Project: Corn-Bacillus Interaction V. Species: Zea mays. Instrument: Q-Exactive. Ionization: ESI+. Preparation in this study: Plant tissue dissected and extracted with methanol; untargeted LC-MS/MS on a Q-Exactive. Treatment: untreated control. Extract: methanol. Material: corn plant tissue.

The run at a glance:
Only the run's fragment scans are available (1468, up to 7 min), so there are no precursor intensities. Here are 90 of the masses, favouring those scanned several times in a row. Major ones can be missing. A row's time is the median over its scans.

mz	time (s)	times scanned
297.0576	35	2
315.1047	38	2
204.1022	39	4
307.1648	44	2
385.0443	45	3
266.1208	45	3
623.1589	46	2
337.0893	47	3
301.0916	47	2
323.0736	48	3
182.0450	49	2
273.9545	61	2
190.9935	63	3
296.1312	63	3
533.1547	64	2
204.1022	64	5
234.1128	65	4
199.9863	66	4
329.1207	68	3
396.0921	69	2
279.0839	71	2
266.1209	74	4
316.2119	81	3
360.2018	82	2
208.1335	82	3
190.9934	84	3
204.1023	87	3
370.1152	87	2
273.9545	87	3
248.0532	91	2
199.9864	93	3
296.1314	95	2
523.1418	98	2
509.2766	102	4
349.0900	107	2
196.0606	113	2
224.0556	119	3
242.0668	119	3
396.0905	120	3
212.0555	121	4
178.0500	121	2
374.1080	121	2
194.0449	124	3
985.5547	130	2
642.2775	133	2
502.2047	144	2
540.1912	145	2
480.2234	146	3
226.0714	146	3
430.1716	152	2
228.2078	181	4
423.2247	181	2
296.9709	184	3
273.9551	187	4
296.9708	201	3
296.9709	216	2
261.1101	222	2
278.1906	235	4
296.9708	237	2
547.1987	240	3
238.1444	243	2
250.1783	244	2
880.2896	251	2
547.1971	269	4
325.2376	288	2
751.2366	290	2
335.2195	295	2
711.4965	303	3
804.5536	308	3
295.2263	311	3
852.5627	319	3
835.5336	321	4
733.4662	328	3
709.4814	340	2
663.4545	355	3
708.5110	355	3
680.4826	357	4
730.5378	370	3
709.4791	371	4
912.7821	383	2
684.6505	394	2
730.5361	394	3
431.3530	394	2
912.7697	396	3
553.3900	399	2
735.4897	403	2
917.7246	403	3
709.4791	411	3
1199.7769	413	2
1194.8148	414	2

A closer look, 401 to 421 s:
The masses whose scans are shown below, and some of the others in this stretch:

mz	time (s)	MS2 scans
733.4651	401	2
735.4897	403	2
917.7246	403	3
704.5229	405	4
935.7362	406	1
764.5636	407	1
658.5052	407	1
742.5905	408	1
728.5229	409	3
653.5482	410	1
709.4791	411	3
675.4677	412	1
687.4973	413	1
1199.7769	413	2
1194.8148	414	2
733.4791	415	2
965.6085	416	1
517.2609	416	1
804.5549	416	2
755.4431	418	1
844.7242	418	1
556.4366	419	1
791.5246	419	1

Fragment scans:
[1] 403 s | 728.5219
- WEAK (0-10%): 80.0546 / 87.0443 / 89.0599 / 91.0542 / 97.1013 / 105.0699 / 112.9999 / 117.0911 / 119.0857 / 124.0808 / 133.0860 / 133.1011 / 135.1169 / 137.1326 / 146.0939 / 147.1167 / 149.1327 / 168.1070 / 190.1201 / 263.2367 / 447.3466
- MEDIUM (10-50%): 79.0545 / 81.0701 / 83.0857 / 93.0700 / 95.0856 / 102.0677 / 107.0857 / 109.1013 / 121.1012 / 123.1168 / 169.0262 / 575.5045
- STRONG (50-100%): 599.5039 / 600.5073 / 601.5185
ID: Best ion formula, uncertain: C40H75NO8P+. Estimated probability 0.79.

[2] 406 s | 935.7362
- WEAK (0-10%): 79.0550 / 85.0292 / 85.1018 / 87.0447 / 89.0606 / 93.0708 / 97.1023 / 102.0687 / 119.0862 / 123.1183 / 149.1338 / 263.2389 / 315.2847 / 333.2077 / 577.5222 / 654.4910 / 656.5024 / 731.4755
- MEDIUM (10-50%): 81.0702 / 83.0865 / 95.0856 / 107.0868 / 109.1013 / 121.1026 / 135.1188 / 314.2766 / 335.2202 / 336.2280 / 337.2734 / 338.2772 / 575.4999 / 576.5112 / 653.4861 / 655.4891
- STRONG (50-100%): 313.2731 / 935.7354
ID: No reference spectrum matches. No confident formula. Low-mass fragments fit 109.1013 C8H13+, 95.0856 C7H11+, 81.0702 C6H9+.

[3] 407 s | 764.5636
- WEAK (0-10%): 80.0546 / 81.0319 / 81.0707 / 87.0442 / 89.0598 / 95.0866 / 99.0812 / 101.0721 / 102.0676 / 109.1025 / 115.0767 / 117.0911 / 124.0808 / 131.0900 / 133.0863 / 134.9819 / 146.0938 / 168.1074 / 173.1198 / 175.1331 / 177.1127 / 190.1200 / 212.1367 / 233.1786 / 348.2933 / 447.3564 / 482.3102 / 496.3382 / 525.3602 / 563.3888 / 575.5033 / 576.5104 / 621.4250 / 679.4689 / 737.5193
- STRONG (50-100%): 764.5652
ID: Probably HexCer 36:2;O3, C42H79NO9, as [M+Na]+. A better scan would help confirm this. Estimated probability 0.73.

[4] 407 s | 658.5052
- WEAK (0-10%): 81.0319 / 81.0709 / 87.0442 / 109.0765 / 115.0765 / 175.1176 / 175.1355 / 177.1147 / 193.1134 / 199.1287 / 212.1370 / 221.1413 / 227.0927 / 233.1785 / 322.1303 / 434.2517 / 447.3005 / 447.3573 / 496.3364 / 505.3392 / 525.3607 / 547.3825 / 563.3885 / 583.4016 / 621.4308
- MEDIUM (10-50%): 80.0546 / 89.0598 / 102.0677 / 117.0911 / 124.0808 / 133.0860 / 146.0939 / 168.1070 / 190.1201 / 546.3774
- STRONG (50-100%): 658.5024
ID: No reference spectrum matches. No confident formula. Low-mass fragments fit 133.0860 C6H13O3+, 117.0911 C6H13O2+, 109.0765 C6H9N2+, 89.0598 C4H9O2+, 87.0442 C4H7O2+.

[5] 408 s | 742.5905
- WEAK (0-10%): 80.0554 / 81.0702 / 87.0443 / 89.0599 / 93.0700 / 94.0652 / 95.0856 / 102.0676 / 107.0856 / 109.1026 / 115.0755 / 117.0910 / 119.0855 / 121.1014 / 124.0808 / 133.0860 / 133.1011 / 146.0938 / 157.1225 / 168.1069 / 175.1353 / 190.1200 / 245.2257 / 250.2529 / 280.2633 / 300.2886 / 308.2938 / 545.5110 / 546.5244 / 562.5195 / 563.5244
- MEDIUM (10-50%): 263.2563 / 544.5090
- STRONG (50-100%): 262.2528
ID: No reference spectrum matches. No confident formula. Low-mass fragments fit 133.0860 C6H13O3+, 117.0910 C6H13O2+, 94.0652 C6H8N+, 89.0599 C4H9O2+, 81.0702 C6H9+.

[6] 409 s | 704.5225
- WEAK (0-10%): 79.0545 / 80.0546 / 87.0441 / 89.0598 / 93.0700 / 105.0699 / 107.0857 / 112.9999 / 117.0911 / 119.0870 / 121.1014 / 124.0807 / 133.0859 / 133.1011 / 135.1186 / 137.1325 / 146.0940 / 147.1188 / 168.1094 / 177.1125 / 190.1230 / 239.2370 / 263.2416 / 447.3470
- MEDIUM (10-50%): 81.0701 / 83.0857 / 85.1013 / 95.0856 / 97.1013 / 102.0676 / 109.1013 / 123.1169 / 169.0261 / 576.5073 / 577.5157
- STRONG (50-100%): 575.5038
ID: Likely formula C38H71O8P ([M+NH4]+, ion C38H75NO8P+). Estimated probability 0.95.

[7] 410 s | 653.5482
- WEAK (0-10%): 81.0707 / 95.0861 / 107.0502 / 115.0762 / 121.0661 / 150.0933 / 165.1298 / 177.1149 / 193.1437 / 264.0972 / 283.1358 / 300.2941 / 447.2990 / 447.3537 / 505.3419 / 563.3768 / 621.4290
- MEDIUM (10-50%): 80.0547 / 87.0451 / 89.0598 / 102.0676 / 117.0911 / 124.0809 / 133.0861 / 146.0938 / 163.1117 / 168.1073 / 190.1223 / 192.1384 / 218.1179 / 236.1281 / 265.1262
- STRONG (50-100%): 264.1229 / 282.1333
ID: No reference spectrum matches. No confident formula. Low-mass fragments fit 163.1117 C11H15O+, 133.0861 C6H13O3+, 117.0911 C6H13O2+, 89.0598 C4H9O2+.

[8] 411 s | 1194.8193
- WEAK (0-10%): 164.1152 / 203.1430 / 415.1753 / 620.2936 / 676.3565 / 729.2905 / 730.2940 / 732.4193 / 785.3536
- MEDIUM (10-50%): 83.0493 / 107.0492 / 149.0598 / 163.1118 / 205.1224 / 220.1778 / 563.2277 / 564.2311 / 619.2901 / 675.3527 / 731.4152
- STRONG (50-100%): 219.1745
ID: [M+NH4]+ of C73H108O12, probably Antioxidant 1010, CC(C)(C)c1cc(CCC(=O)OCC(COC(=O)CCc2cc(C(C)(C)C)c(O)c(C(C)(C)C)c2)(COC(=O)CCc2cc(C(C)(C)C)c(O)c(C(C)(C)C)c2)COC(=O)CCc2cc(C(C)(C)C)c(O)c(C(C)(C)C)c2)cc(C(C)(C)C)c1O. Estimated probability 0.84.
Candidates for C73H108O12 [M+NH4]+, with the chance of each: Antioxidant 1010, CC(C)(C)c1cc(CCC(=O)OCC(COC(=O)CCc2cc(C(C)(C)C)c(O)c(C(C)(C)C)c2)(COC(=O)CCc2cc(C(C)(C)C)c(O)c(C(C)(C)C)c2)COC(=O)CCc2cc(C(C)(C)C)c(O)c(C(C)(C)C)c2)cc(C(C)(C)C)c1O 0.84; other 0.16

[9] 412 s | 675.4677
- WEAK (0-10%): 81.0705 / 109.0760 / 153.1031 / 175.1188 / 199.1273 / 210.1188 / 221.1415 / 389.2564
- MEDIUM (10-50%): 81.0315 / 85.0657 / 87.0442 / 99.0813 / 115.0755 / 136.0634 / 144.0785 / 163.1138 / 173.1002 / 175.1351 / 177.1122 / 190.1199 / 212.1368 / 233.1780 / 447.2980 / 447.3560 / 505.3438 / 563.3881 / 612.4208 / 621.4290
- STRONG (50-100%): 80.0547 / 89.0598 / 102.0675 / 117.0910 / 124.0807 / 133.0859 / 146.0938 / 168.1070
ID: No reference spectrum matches. No confident formula. Low-mass fragments fit 133.0859 C6H13O3+, 117.0910 C6H13O2+, 115.0755 C6H11O2+, 89.0598 C4H9O2+, 87.0442 C4H7O2+.

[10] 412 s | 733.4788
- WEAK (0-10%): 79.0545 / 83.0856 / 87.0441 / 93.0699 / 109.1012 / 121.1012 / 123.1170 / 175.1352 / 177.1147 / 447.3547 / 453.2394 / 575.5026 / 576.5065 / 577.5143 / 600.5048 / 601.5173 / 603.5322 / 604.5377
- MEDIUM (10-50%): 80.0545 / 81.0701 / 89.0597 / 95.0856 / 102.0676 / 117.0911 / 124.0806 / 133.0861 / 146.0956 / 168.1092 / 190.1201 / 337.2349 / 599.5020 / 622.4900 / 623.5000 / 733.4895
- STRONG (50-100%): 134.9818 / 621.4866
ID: [M+Na]+ of C40H71O8P; a weak lead is CCCCCC=CCC=CCCCCCCCC(=O)OCC(COP(=O)(O)OC)OC(=O)CCCCCCCC=CCC=CCCCCC or something close to it. A better scan would help confirm this. Estimated probability 0.58.

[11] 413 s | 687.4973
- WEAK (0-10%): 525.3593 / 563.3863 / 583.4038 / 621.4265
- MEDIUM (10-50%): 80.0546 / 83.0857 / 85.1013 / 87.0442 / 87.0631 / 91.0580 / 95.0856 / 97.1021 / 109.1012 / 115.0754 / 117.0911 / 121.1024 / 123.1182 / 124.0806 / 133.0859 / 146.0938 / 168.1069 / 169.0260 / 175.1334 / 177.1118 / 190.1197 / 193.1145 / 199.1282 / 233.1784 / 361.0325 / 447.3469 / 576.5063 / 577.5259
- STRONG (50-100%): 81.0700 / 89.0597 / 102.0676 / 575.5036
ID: Likely formula C38H71O8P ([M+H]+, ion C38H72O8P+). A better scan would help confirm this. Estimated probability 0.79.
Candidates for C38H71O8P [M+H]+, with the chance of each: CCCCCC=CCC=CCCCCCCCC(=O)OC(COC(=O)CCCCCCCCCCCCCCC)COP(=O)(O)OC 0.15; CCCCCCCC=CCCCCCCCC(=O)OCC(COP(=O)(O)OC)OC(=O)CCCCCCCC=CCCCCCCC 0.03; other 0.82

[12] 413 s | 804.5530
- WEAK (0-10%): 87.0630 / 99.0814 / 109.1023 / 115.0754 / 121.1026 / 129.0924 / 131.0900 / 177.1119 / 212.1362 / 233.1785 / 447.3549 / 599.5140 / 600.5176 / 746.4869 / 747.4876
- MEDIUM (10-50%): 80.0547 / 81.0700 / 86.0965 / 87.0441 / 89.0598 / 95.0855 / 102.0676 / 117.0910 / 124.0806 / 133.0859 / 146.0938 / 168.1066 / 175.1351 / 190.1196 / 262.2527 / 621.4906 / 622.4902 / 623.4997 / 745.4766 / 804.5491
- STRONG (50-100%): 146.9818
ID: A weak lead: PC 36:4, C44H80NO8P, [M+Na]+. A better scan would help confirm this. Estimated probability 0.53.

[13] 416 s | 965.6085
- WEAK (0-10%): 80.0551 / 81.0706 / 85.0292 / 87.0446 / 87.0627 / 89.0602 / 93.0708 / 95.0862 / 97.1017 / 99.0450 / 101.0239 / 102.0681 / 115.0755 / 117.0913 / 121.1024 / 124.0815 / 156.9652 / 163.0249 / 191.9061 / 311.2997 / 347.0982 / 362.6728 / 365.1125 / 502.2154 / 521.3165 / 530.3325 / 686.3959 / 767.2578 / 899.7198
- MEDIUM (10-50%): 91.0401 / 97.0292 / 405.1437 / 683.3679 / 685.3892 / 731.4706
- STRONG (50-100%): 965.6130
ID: Best ion formula, uncertain: C51H91NaO13P+. A better scan would help confirm this. Estimated probability 0.73.

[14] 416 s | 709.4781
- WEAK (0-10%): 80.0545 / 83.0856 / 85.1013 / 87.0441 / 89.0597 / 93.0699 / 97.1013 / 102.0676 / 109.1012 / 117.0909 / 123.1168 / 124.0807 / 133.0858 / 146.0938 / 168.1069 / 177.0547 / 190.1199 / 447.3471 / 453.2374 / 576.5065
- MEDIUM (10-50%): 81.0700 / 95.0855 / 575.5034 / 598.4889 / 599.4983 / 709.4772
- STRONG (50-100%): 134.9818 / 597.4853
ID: Assigned product ions: 575.5034 C37H67O4+, 177.0547 C10H9O3+, 134.9818 CH5NaO4P+, 109.1012 C8H13+, 95.0855 C7H11+, 81.0700 C6H9+. Likely formula C38H71O8P ([M+Na]+, ion C38H71NaO8P+). Estimated probability 0.99.
Candidates for C38H71O8P [M+Na]+, with the chance of each: CCCCCC=CCC=CCCCCCCCC(=O)OC(COC(=O)CCCCCCCCCCCCCCC)COP(=O)(O)OC 0.21; CCCC=CCC=CCCCCCCCC(=O)OC(COC(=O)CCCCCCCCCCCCCCCCC)COP(=O)(O)OC 0.04; CCCCCC=CCC=CCCCCCCCCCC(=O)OC(COC(=O)CCCCCCCCCCCCC)COP(=O)(O)OC 0.03; CCCCCCC=CCC=CCCCCCCCC(=O)OC(COC(=O)CCCCCCCCCCCCCC)COP(=O)(O)OC 0.03; other 0.69

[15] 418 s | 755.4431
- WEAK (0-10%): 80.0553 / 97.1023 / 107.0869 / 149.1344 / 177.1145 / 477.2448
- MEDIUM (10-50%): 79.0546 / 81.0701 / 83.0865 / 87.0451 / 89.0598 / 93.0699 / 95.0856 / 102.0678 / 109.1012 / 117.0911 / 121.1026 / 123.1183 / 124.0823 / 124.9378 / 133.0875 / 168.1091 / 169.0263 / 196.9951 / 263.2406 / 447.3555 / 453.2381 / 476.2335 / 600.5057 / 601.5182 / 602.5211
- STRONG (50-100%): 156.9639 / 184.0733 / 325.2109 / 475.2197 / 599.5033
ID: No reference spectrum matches. No confident formula. Low-mass fragments fit 117.0911 C6H13O2+, 95.0856 C7H11+, 93.0699 C7H9+, 89.0598 C4H9O2+, 81.0701 C6H9+.

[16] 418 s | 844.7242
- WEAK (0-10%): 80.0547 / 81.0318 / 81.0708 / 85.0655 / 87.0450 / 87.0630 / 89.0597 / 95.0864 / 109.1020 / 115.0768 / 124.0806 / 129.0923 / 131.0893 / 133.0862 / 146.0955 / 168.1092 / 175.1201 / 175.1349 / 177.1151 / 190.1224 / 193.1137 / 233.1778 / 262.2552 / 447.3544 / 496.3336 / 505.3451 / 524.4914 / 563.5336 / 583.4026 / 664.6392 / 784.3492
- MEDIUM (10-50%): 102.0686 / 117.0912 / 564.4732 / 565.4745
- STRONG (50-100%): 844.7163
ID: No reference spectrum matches. No confident formula. Low-mass fragments fit 133.0862 C6H13O3+, 117.0912 C6H13O2+, 89.0597 C4H9O2+.

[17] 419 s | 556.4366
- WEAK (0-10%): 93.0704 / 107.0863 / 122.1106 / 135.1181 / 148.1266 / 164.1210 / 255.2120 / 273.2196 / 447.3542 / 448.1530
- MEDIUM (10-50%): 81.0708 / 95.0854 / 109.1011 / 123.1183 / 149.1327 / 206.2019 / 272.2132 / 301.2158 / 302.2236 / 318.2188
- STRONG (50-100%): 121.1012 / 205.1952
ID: Best ion formula, uncertain: C35H58NO4+. Estimated probability 0.85.

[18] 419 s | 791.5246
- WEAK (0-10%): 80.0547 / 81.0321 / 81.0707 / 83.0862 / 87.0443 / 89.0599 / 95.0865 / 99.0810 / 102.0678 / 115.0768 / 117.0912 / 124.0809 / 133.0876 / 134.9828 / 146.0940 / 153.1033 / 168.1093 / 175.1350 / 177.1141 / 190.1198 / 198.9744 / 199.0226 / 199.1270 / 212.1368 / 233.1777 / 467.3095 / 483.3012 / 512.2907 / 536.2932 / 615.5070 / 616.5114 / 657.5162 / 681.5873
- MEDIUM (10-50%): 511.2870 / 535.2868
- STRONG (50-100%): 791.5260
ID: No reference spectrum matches. No confident formula. Low-mass fragments fit 117.0912 C6H13O2+, 99.0810 C6H11O+, 89.0599 C4H9O2+, 87.0443 C4H7O2+.

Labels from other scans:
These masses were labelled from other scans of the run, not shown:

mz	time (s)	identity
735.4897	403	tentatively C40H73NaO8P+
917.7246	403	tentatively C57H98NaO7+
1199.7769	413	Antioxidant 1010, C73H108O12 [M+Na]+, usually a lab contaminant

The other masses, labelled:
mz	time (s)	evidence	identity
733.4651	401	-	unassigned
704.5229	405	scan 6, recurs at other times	probably C38H71O8P [M+NH4]+ (perhaps background, or a peak's tail)
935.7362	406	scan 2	unassigned
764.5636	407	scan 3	likely HexCer 36:2;O3, C42H79NO9 [M+Na]+
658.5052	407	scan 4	unassigned
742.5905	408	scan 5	unassigned
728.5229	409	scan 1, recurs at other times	tentatively C40H75NO8P+ (perhaps background, or a peak's tail)
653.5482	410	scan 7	unassigned
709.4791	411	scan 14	probably C38H71O8P [M+Na]+
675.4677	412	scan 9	unassigned
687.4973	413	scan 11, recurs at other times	probably C38H71O8P [M+H]+ (perhaps background, or a peak's tail)
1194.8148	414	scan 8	likely Antioxidant 1010, C73H108O12 [M+NH4]+, usually a lab contaminant
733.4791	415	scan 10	tentatively CCCCCC=CCC=CCCCCCCCC(=O)OCC(COP(=O)(O)OC)OC(=O)CCCCCCCC=CCC=CCCCCC or an isomer, C40H71O8P [M+Na]+
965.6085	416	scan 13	tentatively C51H91NaO13P+
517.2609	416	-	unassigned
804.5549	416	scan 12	tentatively PC 36:4, C44H80NO8P [M+Na]+
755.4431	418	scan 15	unassigned
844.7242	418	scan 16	unassigned
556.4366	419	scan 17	tentatively C35H58NO4+
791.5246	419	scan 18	unassigned